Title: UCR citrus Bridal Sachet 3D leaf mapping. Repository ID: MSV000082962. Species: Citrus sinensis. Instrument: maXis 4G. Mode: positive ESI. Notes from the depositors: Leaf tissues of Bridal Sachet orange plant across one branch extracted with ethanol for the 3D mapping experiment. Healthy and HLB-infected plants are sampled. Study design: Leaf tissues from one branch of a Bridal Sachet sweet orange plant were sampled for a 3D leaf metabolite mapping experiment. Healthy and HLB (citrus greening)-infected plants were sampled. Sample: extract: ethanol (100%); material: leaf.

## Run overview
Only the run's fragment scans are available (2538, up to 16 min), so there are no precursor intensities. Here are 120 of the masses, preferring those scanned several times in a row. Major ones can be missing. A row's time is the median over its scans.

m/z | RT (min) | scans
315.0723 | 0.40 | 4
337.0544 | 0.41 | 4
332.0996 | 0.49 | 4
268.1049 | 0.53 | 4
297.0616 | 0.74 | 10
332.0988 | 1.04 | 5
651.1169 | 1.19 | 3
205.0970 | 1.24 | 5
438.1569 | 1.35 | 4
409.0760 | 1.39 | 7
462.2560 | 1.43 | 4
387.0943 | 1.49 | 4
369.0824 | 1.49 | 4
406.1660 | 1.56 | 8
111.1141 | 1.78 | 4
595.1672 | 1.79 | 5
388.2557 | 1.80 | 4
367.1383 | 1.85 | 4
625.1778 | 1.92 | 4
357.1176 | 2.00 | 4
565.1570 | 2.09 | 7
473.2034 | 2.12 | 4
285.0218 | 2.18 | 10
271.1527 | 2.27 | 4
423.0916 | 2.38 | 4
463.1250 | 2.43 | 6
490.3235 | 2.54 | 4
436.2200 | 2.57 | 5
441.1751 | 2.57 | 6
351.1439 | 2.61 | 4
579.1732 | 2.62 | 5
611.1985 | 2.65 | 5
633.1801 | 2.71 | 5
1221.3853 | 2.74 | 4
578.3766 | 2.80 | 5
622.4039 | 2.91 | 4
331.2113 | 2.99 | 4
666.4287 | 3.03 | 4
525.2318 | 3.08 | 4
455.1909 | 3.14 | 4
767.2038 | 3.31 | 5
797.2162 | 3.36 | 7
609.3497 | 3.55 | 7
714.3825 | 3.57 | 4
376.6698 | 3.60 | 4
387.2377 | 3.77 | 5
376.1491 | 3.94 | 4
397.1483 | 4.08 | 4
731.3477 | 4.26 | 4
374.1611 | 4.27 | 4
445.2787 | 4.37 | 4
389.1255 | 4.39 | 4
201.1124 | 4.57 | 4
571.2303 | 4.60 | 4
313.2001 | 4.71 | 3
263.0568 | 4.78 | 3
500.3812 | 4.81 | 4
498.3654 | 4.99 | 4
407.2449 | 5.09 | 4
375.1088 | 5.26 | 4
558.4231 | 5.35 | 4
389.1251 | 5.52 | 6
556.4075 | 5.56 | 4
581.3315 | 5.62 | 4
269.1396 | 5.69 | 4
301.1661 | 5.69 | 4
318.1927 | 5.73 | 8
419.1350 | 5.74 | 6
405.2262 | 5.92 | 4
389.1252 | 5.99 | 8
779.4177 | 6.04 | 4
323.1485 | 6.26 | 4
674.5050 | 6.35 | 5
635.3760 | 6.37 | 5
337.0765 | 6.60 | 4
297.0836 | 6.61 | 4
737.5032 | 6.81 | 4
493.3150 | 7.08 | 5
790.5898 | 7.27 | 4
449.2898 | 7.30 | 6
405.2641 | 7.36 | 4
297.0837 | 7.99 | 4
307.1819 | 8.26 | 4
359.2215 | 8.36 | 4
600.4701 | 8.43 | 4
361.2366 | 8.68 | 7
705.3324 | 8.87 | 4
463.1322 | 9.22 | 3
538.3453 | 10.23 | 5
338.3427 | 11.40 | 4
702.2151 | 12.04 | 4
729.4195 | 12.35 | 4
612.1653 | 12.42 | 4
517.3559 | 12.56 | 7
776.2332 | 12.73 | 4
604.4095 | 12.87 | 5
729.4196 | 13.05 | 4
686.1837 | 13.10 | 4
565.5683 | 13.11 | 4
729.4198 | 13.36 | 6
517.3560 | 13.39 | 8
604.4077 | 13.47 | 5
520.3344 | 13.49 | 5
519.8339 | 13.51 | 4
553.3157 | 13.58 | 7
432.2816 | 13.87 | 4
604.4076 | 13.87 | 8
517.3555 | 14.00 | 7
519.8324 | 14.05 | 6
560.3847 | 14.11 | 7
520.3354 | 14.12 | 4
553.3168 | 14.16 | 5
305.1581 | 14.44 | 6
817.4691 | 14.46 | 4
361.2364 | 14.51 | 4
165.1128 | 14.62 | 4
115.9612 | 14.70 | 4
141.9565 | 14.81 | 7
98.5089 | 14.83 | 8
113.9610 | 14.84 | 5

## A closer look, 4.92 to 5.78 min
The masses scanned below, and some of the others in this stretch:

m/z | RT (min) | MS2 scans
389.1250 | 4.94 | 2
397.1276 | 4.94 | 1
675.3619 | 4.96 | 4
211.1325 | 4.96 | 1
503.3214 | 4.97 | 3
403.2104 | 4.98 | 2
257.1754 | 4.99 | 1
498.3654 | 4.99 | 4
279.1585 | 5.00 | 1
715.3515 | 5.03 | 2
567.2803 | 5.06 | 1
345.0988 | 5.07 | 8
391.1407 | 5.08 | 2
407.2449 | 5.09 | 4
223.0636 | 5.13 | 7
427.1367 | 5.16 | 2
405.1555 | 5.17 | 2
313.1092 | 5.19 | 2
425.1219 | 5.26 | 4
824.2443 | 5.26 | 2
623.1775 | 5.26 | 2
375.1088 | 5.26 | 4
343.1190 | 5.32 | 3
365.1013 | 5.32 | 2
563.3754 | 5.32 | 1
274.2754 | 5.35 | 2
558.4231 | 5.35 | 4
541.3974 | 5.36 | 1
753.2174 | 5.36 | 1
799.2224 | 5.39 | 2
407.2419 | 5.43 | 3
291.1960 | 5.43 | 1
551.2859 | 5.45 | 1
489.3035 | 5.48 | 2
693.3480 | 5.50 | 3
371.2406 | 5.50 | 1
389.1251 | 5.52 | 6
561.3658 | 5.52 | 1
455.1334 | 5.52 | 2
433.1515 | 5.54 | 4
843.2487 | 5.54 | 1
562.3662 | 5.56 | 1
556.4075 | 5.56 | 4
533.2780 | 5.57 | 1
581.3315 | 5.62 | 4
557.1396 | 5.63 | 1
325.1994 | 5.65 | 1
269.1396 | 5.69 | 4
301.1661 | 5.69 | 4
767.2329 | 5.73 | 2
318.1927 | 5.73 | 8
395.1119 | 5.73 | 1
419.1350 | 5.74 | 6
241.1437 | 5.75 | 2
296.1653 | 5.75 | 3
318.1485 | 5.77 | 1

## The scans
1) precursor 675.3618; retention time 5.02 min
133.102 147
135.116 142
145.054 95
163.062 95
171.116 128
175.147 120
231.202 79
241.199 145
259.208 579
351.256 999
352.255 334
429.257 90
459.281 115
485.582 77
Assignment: Tentative composition C33H55O14+. This scan alone may not settle the call.

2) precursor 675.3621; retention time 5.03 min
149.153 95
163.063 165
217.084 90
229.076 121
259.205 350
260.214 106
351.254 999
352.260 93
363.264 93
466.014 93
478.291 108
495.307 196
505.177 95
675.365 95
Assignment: Tentative composition C33H55O14+. This scan alone may not settle the call. (p = 0.75).
Peak assignments:
217.084: C13H13O3+
259.205: C18H27O+
351.254: C21H35O4+
363.264: C26H35O+
495.307: C31H43O5+

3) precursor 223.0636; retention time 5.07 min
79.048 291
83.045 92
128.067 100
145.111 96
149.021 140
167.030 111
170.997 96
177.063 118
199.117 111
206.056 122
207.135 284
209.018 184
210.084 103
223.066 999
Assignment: Probably not a sample metabolite as such: calcium adduct ion, CaC10H15O3+. This scan alone may not settle the call. (p = 0.78)

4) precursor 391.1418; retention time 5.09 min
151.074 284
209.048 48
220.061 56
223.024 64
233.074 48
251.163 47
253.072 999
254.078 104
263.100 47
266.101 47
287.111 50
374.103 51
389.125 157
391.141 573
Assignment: Tentative composition C20H23O8+. This scan alone may not settle the call. (p = 0.86).
Peak assignments:
151.074: C9H11O2+
223.024: C10H7O6+ (loss of C10H16O2)
253.072: C12H13O6+ (loss of C8H10O2)
287.111: C13H19O7+ (loss of C7H4O)
391.141: precursor

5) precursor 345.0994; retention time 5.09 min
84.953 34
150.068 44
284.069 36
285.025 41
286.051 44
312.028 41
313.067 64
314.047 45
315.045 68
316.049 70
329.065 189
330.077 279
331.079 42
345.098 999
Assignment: Tentative composition C18H17O7+.

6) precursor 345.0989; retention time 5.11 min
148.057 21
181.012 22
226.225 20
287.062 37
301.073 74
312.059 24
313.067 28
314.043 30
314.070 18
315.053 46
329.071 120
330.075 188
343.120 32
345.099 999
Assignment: C18H17O7+; most likely C18H16O7 as [M+H]+. No structure assigned.

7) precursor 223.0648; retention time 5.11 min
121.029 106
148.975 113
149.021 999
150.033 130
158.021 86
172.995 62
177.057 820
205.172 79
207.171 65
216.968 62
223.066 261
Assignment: Probably not a sample metabolite as such: calcium adduct ion, CaC10H15O3+. (p = 0.57)

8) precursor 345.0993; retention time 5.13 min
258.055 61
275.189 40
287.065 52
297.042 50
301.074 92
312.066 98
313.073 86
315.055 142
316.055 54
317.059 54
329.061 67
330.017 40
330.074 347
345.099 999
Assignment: C18H17O7+; most likely C18H16O7 as [M+H]+. No structure assigned.

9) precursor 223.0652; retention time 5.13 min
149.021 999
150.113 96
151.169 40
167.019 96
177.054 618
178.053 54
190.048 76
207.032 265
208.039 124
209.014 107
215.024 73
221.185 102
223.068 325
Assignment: Probably not a sample metabolite as such: calcium adduct ion, CaC10H15O3+. (p = 0.80)

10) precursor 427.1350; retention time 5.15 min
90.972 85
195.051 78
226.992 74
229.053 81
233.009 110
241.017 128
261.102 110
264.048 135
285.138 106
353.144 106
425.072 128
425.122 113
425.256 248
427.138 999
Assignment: Tentative composition C21H24NaO8+. This scan alone may not settle the call.

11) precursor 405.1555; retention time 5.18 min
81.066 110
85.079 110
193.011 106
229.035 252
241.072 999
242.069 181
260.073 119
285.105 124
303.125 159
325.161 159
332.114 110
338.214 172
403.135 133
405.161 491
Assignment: The ion is C21H25O8+. This scan alone may not settle the call.

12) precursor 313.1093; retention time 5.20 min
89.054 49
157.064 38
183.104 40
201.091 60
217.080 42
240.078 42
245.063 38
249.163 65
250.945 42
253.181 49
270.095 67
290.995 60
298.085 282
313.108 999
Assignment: The ion is C18H17O5+. This scan alone may not settle the call.

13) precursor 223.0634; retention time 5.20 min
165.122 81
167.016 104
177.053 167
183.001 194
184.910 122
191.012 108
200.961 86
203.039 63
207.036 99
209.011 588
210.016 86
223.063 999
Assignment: Probably not a sample metabolite as such: iron adduct ion, FeC7H19O4+. This scan alone may not settle the call. (p = 0.77)

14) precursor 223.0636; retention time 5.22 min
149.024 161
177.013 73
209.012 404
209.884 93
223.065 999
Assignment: Probably not a sample metabolite as such: calcium adduct ion, CaC10H15O3+. This scan alone may not settle the call. (p = 0.78)

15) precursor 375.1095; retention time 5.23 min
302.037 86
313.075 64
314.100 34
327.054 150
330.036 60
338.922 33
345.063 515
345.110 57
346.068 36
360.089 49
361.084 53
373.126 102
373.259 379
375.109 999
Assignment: The ion is C19H19O8+. This scan alone may not settle the call.

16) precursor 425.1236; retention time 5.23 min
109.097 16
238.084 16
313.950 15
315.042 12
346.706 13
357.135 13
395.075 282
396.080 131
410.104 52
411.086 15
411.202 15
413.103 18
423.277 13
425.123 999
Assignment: C21H22NaO8+; most likely C21H22O8 as [M+Na]+. No structure assigned. (p = 0.79). Class: Flavonoids. This scan alone may not settle the call.
Peak assignments:
357.135: C20H21O6+ (loss of CHNaO2)
395.075: C19H16NaO8+ (loss of C2H6)
425.123: precursor

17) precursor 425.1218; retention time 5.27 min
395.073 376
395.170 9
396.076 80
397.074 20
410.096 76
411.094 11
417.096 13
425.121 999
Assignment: C21H22NaO8+; most likely C21H22O8 as [M+Na]+. No structure assigned. (p = 0.80). Class: Flavonoids. This scan alone may not settle the call.
Peak assignments:
395.073: C19H16NaO8+ (loss of C2H6)
425.121: precursor

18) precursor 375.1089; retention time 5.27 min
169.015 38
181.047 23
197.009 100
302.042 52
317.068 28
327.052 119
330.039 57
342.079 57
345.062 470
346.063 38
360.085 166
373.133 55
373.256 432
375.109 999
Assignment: C19H19O8+; most likely C19H18O8 as [M+H]+. No structure assigned. This scan alone may not settle the call. (p = 0.79).
Peak assignments:
327.052: C17H11O7+
345.062: C17H13O8+ (loss of C2H6)
375.109: precursor

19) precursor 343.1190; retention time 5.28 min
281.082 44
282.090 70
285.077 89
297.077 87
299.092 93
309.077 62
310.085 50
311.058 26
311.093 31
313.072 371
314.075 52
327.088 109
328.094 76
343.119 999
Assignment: Level 2: Scutellarein tetramethyl ether | C19H18O6 | [M+H]+ | COc1ccc(-c2cc(=O)c3c(OC)c(OC)c(OC)cc3o2)cc1. (Flavonoids).
Peak assignments:
281.082: C17H13O4+ (loss of C2H6O2)
285.077: C16H13O5+ (loss of C3H6O)
297.077: C17H13O5+ (loss of C2H6O)
299.092: C17H15O5+ (loss of C2H4O)
309.077: C18H13O5+
311.093: C18H15O5+ (loss of CH4O)
313.072: C17H13O6+ (loss of C2H6)
327.088: C18H15O6+ (loss of CH4)
343.119: precursor

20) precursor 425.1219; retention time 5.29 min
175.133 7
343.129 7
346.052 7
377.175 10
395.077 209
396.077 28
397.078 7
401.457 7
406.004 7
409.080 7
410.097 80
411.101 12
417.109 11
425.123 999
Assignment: The ion is C21H22NaO8+. This scan alone may not settle the call.

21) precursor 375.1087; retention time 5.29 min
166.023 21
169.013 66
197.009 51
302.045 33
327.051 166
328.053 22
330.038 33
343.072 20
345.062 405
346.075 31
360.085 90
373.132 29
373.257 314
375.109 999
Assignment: C19H19O8+; most likely C19H18O8 as [M+H]+. No structure assigned. (p = 0.97). Class: Flavonoids.
Peak assignments:
169.013: C7H5O5+
197.009: C8H5O6+ (loss of C11H14O2)
327.051: C17H11O7+
345.062: C17H13O8+ (loss of C2H6)
375.109: precursor
Ranked candidates for C19H18O8 [M+H]+:
COc1ccc(O)cc1-c1cc(=O)c2c(O)c(OC)c(OC)c(OC)c2o1: 0.11
Gardenin D, COc1ccc(-c2cc(=O)c3c(O)c(OC)c(OC)c(OC)c3o2)cc1O: 0.09
8-Methoxycirsilineol, COc1cc(-c2cc(=O)c3c(O)c(OC)c(OC)c(OC)c3o2)ccc1O: 0.06
not listed: 0.74

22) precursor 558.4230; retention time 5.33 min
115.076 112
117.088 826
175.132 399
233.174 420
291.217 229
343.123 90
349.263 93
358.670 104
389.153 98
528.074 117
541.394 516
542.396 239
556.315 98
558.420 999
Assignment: The ion is C27H60NO10+. This ion alone may not settle the call.

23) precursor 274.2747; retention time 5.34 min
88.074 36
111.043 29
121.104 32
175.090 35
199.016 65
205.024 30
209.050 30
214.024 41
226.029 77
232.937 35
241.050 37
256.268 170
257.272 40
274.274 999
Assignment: Tentative composition C16H36NO2+.

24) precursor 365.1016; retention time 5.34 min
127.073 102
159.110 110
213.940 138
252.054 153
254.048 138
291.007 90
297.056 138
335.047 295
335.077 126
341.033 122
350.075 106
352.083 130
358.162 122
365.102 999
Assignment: Elutes with scan 19, and the two masses fit one molecule, C19H18O6, as [M+H]+ there and [M+Na]+ here. So this ion is probably C19H18NaO6+.

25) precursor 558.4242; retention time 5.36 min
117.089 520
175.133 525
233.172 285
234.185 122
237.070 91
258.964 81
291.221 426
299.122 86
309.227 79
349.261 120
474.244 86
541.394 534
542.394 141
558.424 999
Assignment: The ion is C27H60NO10+. This ion alone may not settle the call.

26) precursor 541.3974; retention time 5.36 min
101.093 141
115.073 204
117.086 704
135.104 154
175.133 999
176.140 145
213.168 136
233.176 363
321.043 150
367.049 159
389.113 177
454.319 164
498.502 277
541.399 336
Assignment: [M+H]+ of C27H56O10, probably PPG (9), CC(O)COC(C)COC(C)COC(C)COC(C)COC(C)COC(C)COC(C)COC(C)CO. Some main peaks are unassigned, so the spectrum may be mixed.

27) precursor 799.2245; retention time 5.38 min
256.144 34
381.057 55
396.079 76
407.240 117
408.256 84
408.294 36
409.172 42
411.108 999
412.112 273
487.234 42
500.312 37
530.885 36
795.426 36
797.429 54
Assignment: The ion is C40H40NaO16+. This scan alone may not settle the call. (p = 0.96)

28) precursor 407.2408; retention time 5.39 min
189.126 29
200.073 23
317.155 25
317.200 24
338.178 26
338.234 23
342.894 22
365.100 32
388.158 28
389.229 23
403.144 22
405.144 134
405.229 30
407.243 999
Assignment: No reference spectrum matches. Formula: undetermined. Neutral losses: H2O to 389.229.

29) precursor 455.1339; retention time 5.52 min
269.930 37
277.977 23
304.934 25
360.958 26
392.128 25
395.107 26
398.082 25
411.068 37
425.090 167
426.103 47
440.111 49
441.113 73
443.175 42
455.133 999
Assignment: Tentative composition C22H24NaO9+. This scan alone may not settle the call.

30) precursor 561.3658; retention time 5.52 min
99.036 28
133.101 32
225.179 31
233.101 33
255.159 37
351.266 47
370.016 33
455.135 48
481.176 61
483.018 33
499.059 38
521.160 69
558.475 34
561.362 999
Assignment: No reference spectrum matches. Formula: undetermined. Fragments with one fitting formula: 133.101 C10H13+.

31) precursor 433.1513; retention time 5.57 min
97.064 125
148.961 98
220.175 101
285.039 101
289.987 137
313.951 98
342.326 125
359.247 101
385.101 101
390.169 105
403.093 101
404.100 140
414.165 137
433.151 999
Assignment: The ion is C22H25O9+. This scan alone may not settle the call.

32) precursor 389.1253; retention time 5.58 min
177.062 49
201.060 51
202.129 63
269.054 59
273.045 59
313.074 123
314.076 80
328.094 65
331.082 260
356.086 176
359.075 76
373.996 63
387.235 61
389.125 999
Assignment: [M+H]+ of C20H20O8; a weak lead is Artemetin, COc1ccc(-c2oc3cc(OC)c(OC)c(O)c3c(=O)c2OC)cc1OC or something close to it.

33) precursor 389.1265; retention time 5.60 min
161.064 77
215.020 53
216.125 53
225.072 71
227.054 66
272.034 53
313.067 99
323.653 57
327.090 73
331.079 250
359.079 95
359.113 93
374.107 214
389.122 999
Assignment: The ion is C20H21O8+. This scan alone may not settle the call.

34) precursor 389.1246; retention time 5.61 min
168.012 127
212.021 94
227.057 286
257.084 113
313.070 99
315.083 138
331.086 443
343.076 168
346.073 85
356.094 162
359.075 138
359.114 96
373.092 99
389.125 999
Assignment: The ion is C20H21O8+. This scan alone may not settle the call.

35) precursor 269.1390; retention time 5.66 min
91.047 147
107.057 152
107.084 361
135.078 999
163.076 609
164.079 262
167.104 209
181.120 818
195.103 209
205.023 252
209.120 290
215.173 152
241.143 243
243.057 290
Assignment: Tentative composition C14H21O5+. Some main peaks are unassigned, so the spectrum may be mixed.

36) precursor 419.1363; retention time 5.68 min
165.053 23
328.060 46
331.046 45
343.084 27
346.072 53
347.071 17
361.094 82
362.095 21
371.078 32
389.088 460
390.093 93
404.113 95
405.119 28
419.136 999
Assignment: [M+H]+ of C21H22O9; a weak lead is 7-Hydroxy-3,3',4',5,6,8-hexamethoxyflavone, COc1ccc(-c2oc3c(OC)c(O)c(OC)c(OC)c3c(=O)c2OC)cc1OC or something close to it. (p = 0.53). Class: Flavonoids.
Peak assignments:
165.053: C9H9O3+
331.046: C16H11O8+ (loss of C5H12O)
361.094: C18H17O8+ (loss of C3H6O)
371.078: C19H15O8+
389.088: C19H17O9+ (loss of C2H6)
419.136: precursor

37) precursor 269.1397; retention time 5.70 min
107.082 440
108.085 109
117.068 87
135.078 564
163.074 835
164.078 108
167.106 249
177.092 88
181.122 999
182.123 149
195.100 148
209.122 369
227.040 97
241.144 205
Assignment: C14H21O5+; most likely C14H20O5 as [M+H]+. No structure assigned. This scan alone may not settle the call. (p = 0.73).
Peak assignments:
117.068: C9H9+ (loss of C5H12O5)
163.074: C10H11O2+ (loss of C4H10O3)
167.106: C10H15O2+ (loss of C4H6O3)
181.122: C11H17O2+ (loss of C3H4O3)
195.100: C11H15O3+ (loss of C3H6O2)
241.144: C13H21O4+ (loss of CO)

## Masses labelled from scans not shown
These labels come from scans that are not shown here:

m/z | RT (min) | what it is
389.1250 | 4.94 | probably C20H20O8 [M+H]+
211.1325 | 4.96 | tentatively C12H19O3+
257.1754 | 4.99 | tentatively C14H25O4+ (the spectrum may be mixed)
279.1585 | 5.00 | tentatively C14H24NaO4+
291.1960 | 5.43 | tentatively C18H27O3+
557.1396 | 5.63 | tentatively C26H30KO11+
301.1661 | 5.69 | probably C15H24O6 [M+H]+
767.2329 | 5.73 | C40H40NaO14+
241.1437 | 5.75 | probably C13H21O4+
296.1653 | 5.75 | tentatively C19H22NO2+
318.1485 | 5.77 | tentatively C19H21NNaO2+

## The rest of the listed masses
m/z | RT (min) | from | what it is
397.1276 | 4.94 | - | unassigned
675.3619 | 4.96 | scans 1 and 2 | tentatively C33H55O14+
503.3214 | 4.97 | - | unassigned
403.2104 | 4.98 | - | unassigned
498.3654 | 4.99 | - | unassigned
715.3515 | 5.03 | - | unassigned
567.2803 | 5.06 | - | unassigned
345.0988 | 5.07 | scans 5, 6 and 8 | probably C18H16O7 [M+H]+
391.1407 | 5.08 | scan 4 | tentatively C20H23O8+
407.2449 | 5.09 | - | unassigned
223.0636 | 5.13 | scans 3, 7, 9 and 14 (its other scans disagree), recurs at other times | probably a calcium adduct ion (perhaps background, or a peak's tail)
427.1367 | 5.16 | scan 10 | tentatively C21H24NaO8+
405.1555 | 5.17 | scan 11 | probably C21H25O8+
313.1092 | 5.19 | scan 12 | probably C18H17O5+
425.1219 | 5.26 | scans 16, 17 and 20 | probably C21H22O8 [M+Na]+
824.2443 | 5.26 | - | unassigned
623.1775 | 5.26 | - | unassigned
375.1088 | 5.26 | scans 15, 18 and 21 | probably C19H18O8 [M+H]+
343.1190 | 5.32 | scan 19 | putatively Scutellarein tetramethyl ether, C19H18O6 [M+H]+
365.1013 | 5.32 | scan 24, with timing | probably [M+Na]+ of the molecule that gives 343.1190 (putatively Scutellarein tetramethyl ether)
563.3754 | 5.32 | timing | probably [M+Na]+ of the molecule that gives 541.3974 (likely PPG (9)), usually a lab contaminant
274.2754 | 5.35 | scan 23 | tentatively C16H36NO2+
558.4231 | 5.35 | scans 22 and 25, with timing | probably [M+NH4]+ of the molecule that gives 541.3974 (likely PPG (9)), usually a lab contaminant
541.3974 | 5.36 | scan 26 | likely PPG (9), C27H56O10 [M+H]+ (the spectrum may be mixed), usually a lab contaminant
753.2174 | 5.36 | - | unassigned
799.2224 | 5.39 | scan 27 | probably C40H40NaO16+
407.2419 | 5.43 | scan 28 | unassigned
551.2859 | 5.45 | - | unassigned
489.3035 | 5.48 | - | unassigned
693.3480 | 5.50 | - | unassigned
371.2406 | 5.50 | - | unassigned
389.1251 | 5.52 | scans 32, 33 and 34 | tentatively Artemetin or an isomer, C20H20O8 [M+H]+
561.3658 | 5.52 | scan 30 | unassigned
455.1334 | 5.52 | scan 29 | tentatively C22H24NaO9+
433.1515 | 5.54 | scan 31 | probably C22H25O9+
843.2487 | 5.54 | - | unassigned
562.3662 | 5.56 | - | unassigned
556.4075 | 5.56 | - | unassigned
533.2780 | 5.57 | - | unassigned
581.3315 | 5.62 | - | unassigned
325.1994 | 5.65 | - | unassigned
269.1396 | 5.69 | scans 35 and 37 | probably C14H20O5 [M+H]+
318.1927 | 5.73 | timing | probably [M+NH4]+ of the molecule that gives 301.1661 (C15H24O6)
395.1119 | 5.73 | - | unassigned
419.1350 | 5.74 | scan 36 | tentatively 7-Hydroxy-3,3',4',5,6,8-hexamethoxyflavone or an isomer, C21H22O9 [M+H]+

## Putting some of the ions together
- At 5.32 min, 2 masses probably come from one molecule, putatively Scutellarein tetramethyl ether (C19H18O6): 343.1190 [M+H]+ and 365.1013 [M+Na]+.
- At 5.36 min, 3 masses probably come from one molecule, likely PPG (9) (C27H56O10), usually a lab contaminant: 541.3974 [M+H]+, 563.3754 [M+Na]+ and 558.4231 [M+NH4]+.
- At 5.69 min, 2 masses probably come from one molecule, C15H24O6: 301.1661 [M+H]+ and 318.1927 [M+NH4]+.